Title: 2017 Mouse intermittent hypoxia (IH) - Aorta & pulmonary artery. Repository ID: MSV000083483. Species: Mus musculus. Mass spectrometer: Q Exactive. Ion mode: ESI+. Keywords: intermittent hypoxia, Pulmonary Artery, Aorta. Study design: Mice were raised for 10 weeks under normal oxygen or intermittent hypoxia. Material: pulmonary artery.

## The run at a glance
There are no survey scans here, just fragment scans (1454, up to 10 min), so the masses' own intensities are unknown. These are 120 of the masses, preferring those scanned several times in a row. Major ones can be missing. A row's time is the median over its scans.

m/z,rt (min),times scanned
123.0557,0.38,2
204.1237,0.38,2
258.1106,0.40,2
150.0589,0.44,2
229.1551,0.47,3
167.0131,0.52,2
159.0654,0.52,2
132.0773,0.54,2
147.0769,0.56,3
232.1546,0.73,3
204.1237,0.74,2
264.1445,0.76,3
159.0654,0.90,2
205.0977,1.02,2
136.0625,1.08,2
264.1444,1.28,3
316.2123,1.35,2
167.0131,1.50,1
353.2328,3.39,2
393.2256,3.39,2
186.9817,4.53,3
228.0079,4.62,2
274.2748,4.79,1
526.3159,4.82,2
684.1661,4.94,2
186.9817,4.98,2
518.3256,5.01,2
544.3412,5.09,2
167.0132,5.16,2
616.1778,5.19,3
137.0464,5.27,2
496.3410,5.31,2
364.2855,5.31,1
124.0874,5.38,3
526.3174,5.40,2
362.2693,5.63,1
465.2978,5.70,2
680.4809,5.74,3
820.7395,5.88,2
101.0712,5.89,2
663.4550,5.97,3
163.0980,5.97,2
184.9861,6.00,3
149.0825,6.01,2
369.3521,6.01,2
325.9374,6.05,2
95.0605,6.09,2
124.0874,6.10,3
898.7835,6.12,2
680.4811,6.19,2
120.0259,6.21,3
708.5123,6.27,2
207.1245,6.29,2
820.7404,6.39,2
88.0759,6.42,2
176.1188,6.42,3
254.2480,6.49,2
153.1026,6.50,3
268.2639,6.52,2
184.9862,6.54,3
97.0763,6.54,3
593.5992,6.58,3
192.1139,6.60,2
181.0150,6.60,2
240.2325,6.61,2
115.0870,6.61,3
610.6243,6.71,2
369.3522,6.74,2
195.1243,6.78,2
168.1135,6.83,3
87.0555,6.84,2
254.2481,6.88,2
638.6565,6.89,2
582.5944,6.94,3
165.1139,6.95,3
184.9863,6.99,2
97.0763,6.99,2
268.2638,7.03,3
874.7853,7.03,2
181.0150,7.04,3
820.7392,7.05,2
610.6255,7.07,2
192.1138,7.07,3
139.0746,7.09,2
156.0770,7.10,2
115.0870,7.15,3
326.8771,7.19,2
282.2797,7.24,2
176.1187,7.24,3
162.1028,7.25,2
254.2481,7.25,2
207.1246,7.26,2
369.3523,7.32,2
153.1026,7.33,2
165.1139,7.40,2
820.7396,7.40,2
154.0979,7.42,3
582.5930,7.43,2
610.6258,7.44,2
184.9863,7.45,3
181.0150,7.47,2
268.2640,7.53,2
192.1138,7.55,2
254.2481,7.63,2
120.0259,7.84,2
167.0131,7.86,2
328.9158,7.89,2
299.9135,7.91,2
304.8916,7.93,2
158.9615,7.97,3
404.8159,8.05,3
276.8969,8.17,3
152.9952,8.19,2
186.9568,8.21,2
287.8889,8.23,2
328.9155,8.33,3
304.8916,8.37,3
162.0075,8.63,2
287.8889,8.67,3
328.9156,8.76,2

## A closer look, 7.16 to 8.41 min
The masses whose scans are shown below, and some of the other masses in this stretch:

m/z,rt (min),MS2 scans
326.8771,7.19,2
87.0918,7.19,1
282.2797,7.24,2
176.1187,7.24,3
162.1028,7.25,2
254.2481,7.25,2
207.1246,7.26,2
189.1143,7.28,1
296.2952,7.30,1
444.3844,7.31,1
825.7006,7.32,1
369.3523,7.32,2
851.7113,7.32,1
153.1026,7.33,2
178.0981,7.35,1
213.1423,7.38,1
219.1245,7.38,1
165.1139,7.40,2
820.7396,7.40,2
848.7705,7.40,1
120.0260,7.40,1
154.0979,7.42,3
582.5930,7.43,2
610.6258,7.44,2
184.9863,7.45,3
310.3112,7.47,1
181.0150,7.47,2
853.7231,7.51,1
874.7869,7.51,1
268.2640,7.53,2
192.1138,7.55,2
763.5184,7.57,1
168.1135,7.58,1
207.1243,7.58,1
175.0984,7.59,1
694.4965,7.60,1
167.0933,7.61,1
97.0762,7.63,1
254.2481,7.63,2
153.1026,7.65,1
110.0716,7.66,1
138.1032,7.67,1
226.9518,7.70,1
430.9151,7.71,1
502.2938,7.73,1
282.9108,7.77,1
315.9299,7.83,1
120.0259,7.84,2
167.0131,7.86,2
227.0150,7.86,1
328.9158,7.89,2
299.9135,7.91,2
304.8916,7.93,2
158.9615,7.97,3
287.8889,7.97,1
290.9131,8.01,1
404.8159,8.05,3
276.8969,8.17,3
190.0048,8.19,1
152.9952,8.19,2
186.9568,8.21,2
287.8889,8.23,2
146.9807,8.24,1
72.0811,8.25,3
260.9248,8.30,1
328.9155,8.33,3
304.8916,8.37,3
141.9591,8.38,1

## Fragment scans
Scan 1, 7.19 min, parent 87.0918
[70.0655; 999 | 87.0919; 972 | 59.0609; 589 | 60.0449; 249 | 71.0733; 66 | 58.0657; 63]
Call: Likely formula C4H10N2 ([M+H]+, ion C4H11N2+). Confidence 0.88.
Possible structures for C4H10N2 [M+H]+ (probability): Piperazine, C1CNCCN1 0.40 | 2-methylazetidin-2-amine, CC1(N)CCN1 0.05 | pyrrolidin-3-amine, NC1CCNC1 0.04 | none of these 0.51
Peak assignments: 58.0657: C3H8N+ (CH3N lost) | 59.0609: C2H7N2+ (C2H4 lost) | 70.0655: C4H8N+ (NH3 lost) | 87.0919: precursor

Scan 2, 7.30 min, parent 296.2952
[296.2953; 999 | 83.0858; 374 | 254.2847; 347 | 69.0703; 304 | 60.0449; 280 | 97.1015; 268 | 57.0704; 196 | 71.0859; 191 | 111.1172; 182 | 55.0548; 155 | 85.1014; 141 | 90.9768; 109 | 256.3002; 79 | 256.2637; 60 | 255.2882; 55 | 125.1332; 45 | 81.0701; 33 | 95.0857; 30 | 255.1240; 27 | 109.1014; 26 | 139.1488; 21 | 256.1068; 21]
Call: Composition C19H38NO+; not identified further. Confidence 1.00.
Peak assignments: 55.0548: C4H7+ | 57.0704: C4H9+ | 60.0449: C2H6NO+ | 69.0703: C5H9+ | 71.0859: C5H11+ | 81.0701: C6H9+ | 83.0858: C6H11+ | 85.1014: C6H13+ | 95.0857: C7H11+ | 97.1015: C7H13+ (C12H25NO lost) | 109.1014: C8H13+ (C11H25NO lost) | 111.1172: C8H15+ (C11H23NO lost) | 125.1332: C9H17+ (C10H21NO lost) | 139.1488: C10H19+ (C9H19NO lost) | 254.2847: C17H36N+ (C2H2O lost) | 256.2637: C16H34NO+ (C3H4 lost) | 296.2953: precursor

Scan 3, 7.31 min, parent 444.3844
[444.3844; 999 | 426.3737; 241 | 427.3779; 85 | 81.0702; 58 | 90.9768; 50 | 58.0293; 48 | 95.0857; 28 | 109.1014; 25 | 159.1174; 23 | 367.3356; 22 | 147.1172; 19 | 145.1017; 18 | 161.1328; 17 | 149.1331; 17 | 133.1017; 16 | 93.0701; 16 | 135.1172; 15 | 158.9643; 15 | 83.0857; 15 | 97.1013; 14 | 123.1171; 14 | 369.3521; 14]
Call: Composition C29H50NO2+; not identified further. Confidence 0.94.
Peak assignments: 58.0293: C2H4NO+ | 81.0702: C6H9+ | 83.0857: C6H11+ | 93.0701: C7H9+ | 95.0857: C7H11+ | 97.1013: C7H13+ | 109.1014: C8H13+ | 123.1171: C9H15+ | 133.1017: C10H13+ | 135.1172: C10H15+ | 145.1017: C11H13+ | 147.1172: C11H15+ | 149.1331: C11H17+ | 159.1174: C12H15+ | 161.1328: C12H17+ | 369.3521: C27H45+ (C2H5NO2 lost) | 426.3737: C29H48NO+ (H2O lost) | 444.3844: precursor

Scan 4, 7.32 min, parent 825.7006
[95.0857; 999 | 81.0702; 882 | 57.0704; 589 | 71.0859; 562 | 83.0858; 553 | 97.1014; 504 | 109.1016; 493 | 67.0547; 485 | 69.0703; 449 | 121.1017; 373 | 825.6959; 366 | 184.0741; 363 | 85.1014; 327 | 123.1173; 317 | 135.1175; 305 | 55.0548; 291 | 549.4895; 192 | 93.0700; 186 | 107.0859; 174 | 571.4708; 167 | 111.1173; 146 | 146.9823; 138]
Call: By mass alone: 135.1175 C10H15+, 123.1173 C9H15+, 121.1017 C9H13+, 111.1173 C8H15+, 109.1016 C8H13+, 107.0859 C8H11+, 97.1014 C7H13+, 95.0857 C7H11+, 93.0700 C7H9+, 85.1014 C6H13+, 83.0858 C6H11+, 81.0702 C6H9+, 71.0859 C5H11+, 69.0703 C5H9+, 67.0547 C5H7+, 57.0704 C4H9+, 55.0548 C4H7+. No confident formula. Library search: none.

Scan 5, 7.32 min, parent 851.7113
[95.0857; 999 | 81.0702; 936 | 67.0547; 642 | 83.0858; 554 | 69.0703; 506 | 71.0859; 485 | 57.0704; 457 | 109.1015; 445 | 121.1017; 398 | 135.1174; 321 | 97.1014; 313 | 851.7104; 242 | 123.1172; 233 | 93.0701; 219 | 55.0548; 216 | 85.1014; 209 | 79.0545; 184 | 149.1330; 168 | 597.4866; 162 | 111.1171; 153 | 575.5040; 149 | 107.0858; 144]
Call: Likely formula C53H96O6 ([M+Na]+, ion C53H96NaO6+). Confidence 0.93. Likely class: Glycerolipids.
Peak assignments: 55.0548: C4H7+ | 57.0704: C4H9+ | 67.0547: C5H7+ | 69.0703: C5H9+ | 71.0859: C5H11+ | 79.0545: C6H7+ | 81.0702: C6H9+ | 83.0858: C6H11+ | 85.1014: C6H13+ | 93.0701: C7H9+ | 95.0857: C7H11+ | 97.1014: C7H13+ | 107.0858: C8H11+ | 109.1015: C8H13+ | 111.1171: C8H15+ | 121.1017: C9H13+ | 123.1172: C9H15+ | 135.1174: C10H15+ | 149.1330: C11H17+ | 597.4866: C37H66NaO4+ | 851.7104: precursor

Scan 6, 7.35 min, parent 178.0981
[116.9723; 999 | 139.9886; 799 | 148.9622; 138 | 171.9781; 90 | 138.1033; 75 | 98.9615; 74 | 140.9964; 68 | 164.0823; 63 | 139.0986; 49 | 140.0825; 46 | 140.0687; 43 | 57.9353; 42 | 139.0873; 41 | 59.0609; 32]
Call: Composition C9H12N3O+; not identified further. May be an in-source fragment. Much of the strong signal is not assigned to this ion.

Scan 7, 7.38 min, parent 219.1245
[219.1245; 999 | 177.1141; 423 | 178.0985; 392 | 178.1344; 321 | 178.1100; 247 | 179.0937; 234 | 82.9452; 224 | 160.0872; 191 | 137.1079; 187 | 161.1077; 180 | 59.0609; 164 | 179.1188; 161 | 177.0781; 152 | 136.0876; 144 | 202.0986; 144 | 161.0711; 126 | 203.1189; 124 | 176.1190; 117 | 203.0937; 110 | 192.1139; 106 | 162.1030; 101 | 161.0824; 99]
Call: Composition C11H15N4O+; not identified further. Confidence 0.96.
Peak assignments: 59.0609: C2H7N2+ (C9H8N2O lost) | 136.0876: C7H10N3+ (C4H5NO lost) | 137.1079: C8H13N2+ (C3H2N2O lost) | 160.0872: C9H10N3+ (C2H5NO lost) | 161.0711: C9H9N2O+ (C2H6N2 lost) | 161.0824: C8H9N4+ (C3H6O lost) | 161.1077: C10H13N2+ (CH2N2O lost) | 162.1030: C9H12N3+ (C2H3NO lost) | 176.1190: C10H14N3+ (HNCO lost) | 177.0781: C8H9N4O+ (C3H6 lost) | 178.0985: C9H12N3O+ (C2H3N lost) | 178.1100: C10H14N2O+• | 179.0937: C8H11N4O+ (C3H4 lost) | 179.1188: C10H15N2O+ (CN2 lost) | 192.1139: C10H14N3O+ (HCN lost) | 202.0986: C11H12N3O+ (NH3 lost) | 203.0937: C10H11N4O+ (CH4 lost) | 219.1245: precursor

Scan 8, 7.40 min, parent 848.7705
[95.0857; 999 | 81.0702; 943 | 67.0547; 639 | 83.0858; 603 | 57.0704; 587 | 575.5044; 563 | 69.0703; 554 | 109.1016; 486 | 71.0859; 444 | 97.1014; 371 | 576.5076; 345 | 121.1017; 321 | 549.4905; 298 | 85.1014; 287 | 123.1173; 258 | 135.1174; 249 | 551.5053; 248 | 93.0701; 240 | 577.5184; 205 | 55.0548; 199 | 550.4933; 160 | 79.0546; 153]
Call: triacylglycerol; TG 50:2; C53H98O6; [M+NH4]+.
Peak assignments: 55.0548: C4H7+ | 57.0704: C4H9+ | 67.0547: C5H7+ | 69.0703: C5H9+ | 71.0859: C5H11+ | 79.0546: C6H7+ | 81.0702: C6H9+ | 83.0858: C6H11+ | 85.1014: C6H13+ | 93.0701: C7H9+ | 95.0857: C7H11+ | 97.1014: C7H13+ | 109.1016: C8H13+ | 121.1017: C9H13+ | 123.1173: C9H15+ | 135.1174: C10H15+ | 549.4905: C35H65O4+ | 551.5053: C35H67O4+ | 575.5044: C37H67O4+

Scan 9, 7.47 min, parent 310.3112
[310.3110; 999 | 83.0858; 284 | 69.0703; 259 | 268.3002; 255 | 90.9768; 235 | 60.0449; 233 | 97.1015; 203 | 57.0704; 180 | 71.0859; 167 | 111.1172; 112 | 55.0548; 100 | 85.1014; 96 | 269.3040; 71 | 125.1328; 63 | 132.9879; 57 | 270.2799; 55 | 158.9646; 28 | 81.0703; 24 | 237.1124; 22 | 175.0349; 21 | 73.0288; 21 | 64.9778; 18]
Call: Composition C20H40NO+; not identified further. Confidence 1.00.
Peak assignments: 55.0548: C4H7+ | 57.0704: C4H9+ | 60.0449: C2H6NO+ | 69.0703: C5H9+ | 71.0859: C5H11+ | 81.0703: C6H9+ | 83.0858: C6H11+ | 85.1014: C6H13+ | 97.1015: C7H13+ | 111.1172: C8H15+ (C12H25NO lost) | 125.1328: C9H17+ (C11H23NO lost) | 268.3002: C18H38N+ (C2H2O lost) | 270.2799: C17H36NO+ (C3H4 lost) | 310.3110: precursor

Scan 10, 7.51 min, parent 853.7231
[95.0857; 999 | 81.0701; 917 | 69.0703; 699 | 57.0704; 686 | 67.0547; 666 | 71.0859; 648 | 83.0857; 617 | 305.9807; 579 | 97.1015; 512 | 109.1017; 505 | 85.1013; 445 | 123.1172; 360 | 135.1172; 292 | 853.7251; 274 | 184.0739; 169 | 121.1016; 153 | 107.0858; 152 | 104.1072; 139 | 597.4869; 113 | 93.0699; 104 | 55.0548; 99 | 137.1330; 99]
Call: Likely formula C53H98O6 ([M+Na]+, ion C53H98NaO6+). Confidence 0.90.
Peak assignments: 55.0548: C4H7+ | 57.0704: C4H9+ | 67.0547: C5H7+ | 69.0703: C5H9+ | 71.0859: C5H11+ | 81.0701: C6H9+ | 83.0857: C6H11+ | 85.1013: C6H13+ | 93.0699: C7H9+ | 95.0857: C7H11+ | 97.1015: C7H13+ | 107.0858: C8H11+ | 109.1017: C8H13+ | 121.1016: C9H13+ | 123.1172: C9H15+ | 135.1172: C10H15+ | 137.1330: C10H17+ | 597.4869: C37H66NaO4+ | 853.7251: precursor

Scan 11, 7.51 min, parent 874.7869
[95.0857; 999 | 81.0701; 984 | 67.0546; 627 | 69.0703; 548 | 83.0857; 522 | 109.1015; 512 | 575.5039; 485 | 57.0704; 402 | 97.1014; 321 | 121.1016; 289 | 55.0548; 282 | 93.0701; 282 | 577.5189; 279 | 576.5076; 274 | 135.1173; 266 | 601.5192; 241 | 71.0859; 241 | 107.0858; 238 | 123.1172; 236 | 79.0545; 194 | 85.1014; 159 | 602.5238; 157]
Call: triacylglycerol; TG 52:3; C55H100O6; [M+NH4]+.
Peak assignments: 55.0548: C4H7+ | 57.0704: C4H9+ | 67.0546: C5H7+ | 69.0703: C5H9+ | 71.0859: C5H11+ | 79.0545: C6H7+ | 81.0701: C6H9+ | 83.0857: C6H11+ | 85.1014: C6H13+ | 93.0701: C7H9+ | 95.0857: C7H11+ | 97.1014: C7H13+ | 107.0858: C8H11+ | 109.1015: C8H13+ | 121.1016: C9H13+ | 123.1172: C9H15+ | 135.1173: C10H15+ | 575.5039: C37H67O4+ | 577.5189: C37H69O4+ | 601.5192: C39H69O4+

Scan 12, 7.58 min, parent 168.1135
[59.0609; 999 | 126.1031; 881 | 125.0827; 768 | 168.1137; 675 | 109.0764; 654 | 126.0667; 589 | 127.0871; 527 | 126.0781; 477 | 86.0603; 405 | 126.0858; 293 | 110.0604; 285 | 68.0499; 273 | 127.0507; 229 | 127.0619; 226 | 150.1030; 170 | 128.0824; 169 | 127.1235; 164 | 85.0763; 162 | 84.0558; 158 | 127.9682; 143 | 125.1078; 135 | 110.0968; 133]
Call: Ion formula probably C8H14N3O+. Confidence 0.85.
Peak assignments: 59.0609: C2H7N2+ (C6H7NO lost) | 68.0499: C4H6N+ (C4H8N2O lost) | 84.0558: C3H6N3+ (C5H8O lost) | 85.0763: C4H9N2+ (C4H5NO lost) | 86.0603: C4H8NO+ (C4H6N2 lost) | 109.0764: C6H9N2+ (C2H5NO lost) | 110.0604: C6H8NO+ (C2H6N2 lost) | 110.0968: C7H12N+ (CH2N2O lost) | 125.1078: C7H13N2+ (HNCO lost) | 126.0667: C5H8N3O+ (C3H6 lost) | 126.1031: C6H12N3+ (C2H2O lost) | 127.0871: C6H11N2O+ (C2H3N lost) | 128.0824: C5H10N3O+ (C3H4 lost) | 150.1030: C8H12N3+ (H2O lost) | 168.1137: precursor

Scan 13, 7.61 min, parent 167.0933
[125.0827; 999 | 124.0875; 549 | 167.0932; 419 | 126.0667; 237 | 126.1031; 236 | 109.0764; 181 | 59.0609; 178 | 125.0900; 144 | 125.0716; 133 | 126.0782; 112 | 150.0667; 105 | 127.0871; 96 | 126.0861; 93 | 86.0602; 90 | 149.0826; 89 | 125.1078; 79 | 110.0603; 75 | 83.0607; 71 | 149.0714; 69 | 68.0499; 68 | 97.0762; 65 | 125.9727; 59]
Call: Composition C7H11N4O+; not identified further. Confidence 0.99.
Peak assignments: 59.0609: C2H7N2+ (C5H4N2O lost) | 68.0499: C4H6N+ (C3H5N3O lost) | 83.0607: C4H7N2+ (C3H4N2O lost) | 86.0602: C4H8NO+ (C3H3N3 lost) | 97.0762: C5H9N2+ (C2H2N2O lost) | 109.0764: C6H9N2+ (CH2N2O lost) | 110.0603: C6H8NO+ (CH3N3 lost) | 124.0875: C6H10N3+ (HNCO lost) | 125.0716: C6H9N2O+ (CH2N2 lost) | 125.0827: C5H9N4+ (C2H2O lost) | 126.0667: C5H8N3O+ (C2H3N lost) | 127.0871: C6H11N2O+ (CN2 lost) | 149.0826: C7H9N4+ (H2O lost) | 150.0667: C7H8N3O+ (NH3 lost) | 167.0932: precursor

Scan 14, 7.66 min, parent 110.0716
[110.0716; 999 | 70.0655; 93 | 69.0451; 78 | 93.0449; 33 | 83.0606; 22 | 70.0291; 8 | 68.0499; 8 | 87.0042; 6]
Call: Composition C5H8N3+; not identified further. Confidence 1.00.
Peak assignments: 68.0499: C4H6N+ (CH2N2 lost) | 69.0451: C3H5N2+ (C2H3N lost) | 70.0655: C4H8N+ (CN2 lost) | 83.0606: C4H7N2+ (HCN lost) | 93.0449: C5H5N2+ (NH3 lost) | 110.0716: precursor

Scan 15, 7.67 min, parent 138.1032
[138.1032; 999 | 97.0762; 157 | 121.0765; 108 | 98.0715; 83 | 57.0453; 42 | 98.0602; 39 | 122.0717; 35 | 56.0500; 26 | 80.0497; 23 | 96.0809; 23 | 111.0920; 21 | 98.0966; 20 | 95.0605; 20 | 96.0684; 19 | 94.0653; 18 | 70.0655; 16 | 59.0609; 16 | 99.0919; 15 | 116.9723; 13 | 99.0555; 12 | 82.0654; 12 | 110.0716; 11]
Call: Composition C7H12N3+; not identified further. Confidence 0.92.
Peak assignments: 56.0500: C3H6N+ (C4H6N2 lost) | 57.0453: C2H5N2+ (C5H7N lost) | 59.0609: C2H7N2+ (C5H5N lost) | 70.0655: C4H8N+ (C3H4N2 lost) | 80.0497: C5H6N+ (C2H6N2 lost) | 82.0654: C5H8N+ (C2H4N2 lost) | 94.0653: C6H8N+ (CH4N2 lost) | 95.0605: C5H7N2+ (C2H5N lost) | 96.0809: C6H10N+ (CH2N2 lost) | 97.0762: C5H9N2+ (C2H3N lost) | 98.0715: C4H8N3+ (C3H4 lost) | 98.0966: C6H12N+ (CN2 lost) | 99.0919: C5H11N2+ (C2HN lost) | 110.0716: C5H8N3+ (C2H4 lost) | 111.0920: C6H11N2+ (HCN lost) | 121.0765: C7H9N2+ (NH3 lost) | 122.0717: C6H8N3+ (CH4 lost) | 138.1032: precursor

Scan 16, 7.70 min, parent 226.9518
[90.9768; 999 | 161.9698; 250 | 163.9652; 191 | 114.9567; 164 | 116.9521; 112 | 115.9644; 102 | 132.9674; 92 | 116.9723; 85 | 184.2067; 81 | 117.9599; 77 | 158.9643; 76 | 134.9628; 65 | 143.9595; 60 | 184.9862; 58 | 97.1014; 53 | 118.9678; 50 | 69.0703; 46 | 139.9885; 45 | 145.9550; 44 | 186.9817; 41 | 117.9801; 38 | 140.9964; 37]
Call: Likely salt cluster ion. Confidence 0.80.

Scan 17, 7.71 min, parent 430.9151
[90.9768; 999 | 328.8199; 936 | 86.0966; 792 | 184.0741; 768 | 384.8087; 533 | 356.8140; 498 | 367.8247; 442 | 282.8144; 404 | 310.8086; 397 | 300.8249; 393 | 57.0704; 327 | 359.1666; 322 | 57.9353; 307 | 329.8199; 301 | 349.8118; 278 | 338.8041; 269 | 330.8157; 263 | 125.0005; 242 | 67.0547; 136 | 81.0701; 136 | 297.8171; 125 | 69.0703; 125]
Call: Likely salt cluster ion. Confidence 0.65.

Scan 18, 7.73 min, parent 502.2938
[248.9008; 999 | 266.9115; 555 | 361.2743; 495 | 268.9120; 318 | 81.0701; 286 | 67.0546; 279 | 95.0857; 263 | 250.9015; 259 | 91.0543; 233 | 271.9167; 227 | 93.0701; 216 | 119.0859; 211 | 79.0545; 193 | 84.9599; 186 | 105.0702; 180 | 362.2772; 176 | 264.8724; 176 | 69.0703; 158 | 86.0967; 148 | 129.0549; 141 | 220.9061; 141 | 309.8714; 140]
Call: LPE 20:4, C25H44NO7P, [M+H]+; lysophosphatidylethanolamine by its class-specific fragments.
Peak assignments: 67.0546: C5H7+ | 69.0703: C5H9+ | 79.0545: C6H7+ | 81.0701: C6H9+ | 91.0543: C7H7+ | 93.0701: C7H9+ | 95.0857: C7H11+ | 105.0702: C8H9+ | 119.0859: C9H11+ | 129.0549: C6H9O3+ | 361.2743: C23H37O3+ (C2H8NO4P lost)

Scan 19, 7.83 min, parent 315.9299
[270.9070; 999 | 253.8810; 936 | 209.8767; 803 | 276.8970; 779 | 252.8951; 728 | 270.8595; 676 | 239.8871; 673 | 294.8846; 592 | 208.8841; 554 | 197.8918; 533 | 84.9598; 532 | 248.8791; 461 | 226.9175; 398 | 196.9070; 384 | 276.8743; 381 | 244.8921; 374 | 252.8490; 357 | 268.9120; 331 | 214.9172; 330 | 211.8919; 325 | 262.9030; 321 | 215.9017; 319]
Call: Likely inorganic or metal-containing ion. Confidence 0.80.

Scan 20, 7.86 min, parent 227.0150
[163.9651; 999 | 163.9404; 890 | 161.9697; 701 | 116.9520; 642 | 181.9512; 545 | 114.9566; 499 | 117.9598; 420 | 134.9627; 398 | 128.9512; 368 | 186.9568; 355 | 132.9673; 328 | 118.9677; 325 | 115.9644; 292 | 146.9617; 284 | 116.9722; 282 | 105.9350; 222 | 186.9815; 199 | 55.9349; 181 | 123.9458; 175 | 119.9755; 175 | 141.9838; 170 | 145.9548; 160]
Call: Likely inorganic or metal-containing ion. Confidence 0.80.

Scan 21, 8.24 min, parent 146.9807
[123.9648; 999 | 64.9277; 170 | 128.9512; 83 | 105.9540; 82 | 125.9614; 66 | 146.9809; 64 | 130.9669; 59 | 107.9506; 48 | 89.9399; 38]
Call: Likely inorganic or metal-containing ion. Confidence 0.80.

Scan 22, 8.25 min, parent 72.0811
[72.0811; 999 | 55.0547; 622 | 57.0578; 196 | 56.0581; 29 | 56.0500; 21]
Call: Ion formula probably C4H10N+. Confidence 0.87.
Peak assignments: 55.0547: C4H7+ (NH3 lost) | 72.0811: precursor

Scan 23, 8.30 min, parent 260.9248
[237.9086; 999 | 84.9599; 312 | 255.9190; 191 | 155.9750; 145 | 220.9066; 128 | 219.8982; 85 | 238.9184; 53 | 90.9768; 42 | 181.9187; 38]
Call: Likely inorganic or metal-containing ion. Confidence 0.80.

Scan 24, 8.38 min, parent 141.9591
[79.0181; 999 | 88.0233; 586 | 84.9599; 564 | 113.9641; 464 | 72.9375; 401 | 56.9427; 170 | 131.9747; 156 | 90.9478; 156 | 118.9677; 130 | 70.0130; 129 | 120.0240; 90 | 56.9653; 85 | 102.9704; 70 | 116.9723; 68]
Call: Likely inorganic or metal-containing ion. Confidence 0.80.

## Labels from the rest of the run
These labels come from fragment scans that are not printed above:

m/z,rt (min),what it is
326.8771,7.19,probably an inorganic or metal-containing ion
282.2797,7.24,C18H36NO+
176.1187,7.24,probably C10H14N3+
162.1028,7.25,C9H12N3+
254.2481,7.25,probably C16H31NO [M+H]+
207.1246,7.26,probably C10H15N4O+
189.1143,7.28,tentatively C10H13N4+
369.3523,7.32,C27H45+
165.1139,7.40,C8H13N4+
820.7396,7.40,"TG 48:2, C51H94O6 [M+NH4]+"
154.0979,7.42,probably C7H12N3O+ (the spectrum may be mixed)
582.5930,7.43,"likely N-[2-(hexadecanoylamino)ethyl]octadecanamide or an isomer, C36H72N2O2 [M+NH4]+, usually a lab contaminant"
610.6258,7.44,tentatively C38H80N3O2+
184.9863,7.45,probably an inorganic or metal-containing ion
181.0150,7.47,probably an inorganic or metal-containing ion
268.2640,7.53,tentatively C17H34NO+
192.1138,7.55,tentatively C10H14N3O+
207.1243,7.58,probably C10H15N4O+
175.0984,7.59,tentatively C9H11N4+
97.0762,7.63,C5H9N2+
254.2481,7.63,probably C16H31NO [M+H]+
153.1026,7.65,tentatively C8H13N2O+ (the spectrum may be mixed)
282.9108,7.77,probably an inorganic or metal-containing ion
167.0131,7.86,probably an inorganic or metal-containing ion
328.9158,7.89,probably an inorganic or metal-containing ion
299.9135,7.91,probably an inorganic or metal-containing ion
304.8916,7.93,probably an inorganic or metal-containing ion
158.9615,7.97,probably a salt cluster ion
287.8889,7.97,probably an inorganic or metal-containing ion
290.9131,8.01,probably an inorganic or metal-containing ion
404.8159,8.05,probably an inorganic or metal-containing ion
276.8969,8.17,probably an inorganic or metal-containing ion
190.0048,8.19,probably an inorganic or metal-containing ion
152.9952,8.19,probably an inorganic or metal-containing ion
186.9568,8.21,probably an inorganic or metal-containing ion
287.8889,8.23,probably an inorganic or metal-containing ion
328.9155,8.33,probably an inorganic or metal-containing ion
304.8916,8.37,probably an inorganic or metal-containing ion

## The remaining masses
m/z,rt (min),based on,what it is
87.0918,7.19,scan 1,probably C4H10N2 [M+H]+
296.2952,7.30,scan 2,C19H38NO+
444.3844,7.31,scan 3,C29H50NO2+
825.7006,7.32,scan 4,unlabelled
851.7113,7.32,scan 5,probably C53H96O6 [M+Na]+
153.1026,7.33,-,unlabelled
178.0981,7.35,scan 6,probably C9H12N3O+ (the spectrum may be mixed)
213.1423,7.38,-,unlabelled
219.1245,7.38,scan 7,C11H15N4O+
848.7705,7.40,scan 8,"TG 50:2, C53H98O6 [M+NH4]+"
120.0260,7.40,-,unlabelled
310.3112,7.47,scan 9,C20H40NO+
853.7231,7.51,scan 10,probably C53H98O6 [M+Na]+
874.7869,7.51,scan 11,"TG 52:3, C55H100O6 [M+NH4]+"
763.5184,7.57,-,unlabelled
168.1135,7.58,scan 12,tentatively C8H14N3O+
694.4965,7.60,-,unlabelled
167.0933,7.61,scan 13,C7H11N4O+
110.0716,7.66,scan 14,C5H8N3+
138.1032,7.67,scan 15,C7H12N3+
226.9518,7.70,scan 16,probably a salt cluster ion
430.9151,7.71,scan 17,probably a salt cluster ion
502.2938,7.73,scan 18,"LPE 20:4, C25H44NO7P [M+H]+"
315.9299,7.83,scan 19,probably an inorganic or metal-containing ion
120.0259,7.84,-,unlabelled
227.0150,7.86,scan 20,probably an inorganic or metal-containing ion
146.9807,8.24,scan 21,probably an inorganic or metal-containing ion
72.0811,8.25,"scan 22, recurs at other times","tentatively C4H10N+ (perhaps background, or a peak's tail)"
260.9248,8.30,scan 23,probably an inorganic or metal-containing ion
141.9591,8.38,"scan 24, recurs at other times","probably an inorganic or metal-containing ion (perhaps background, or a peak's tail)"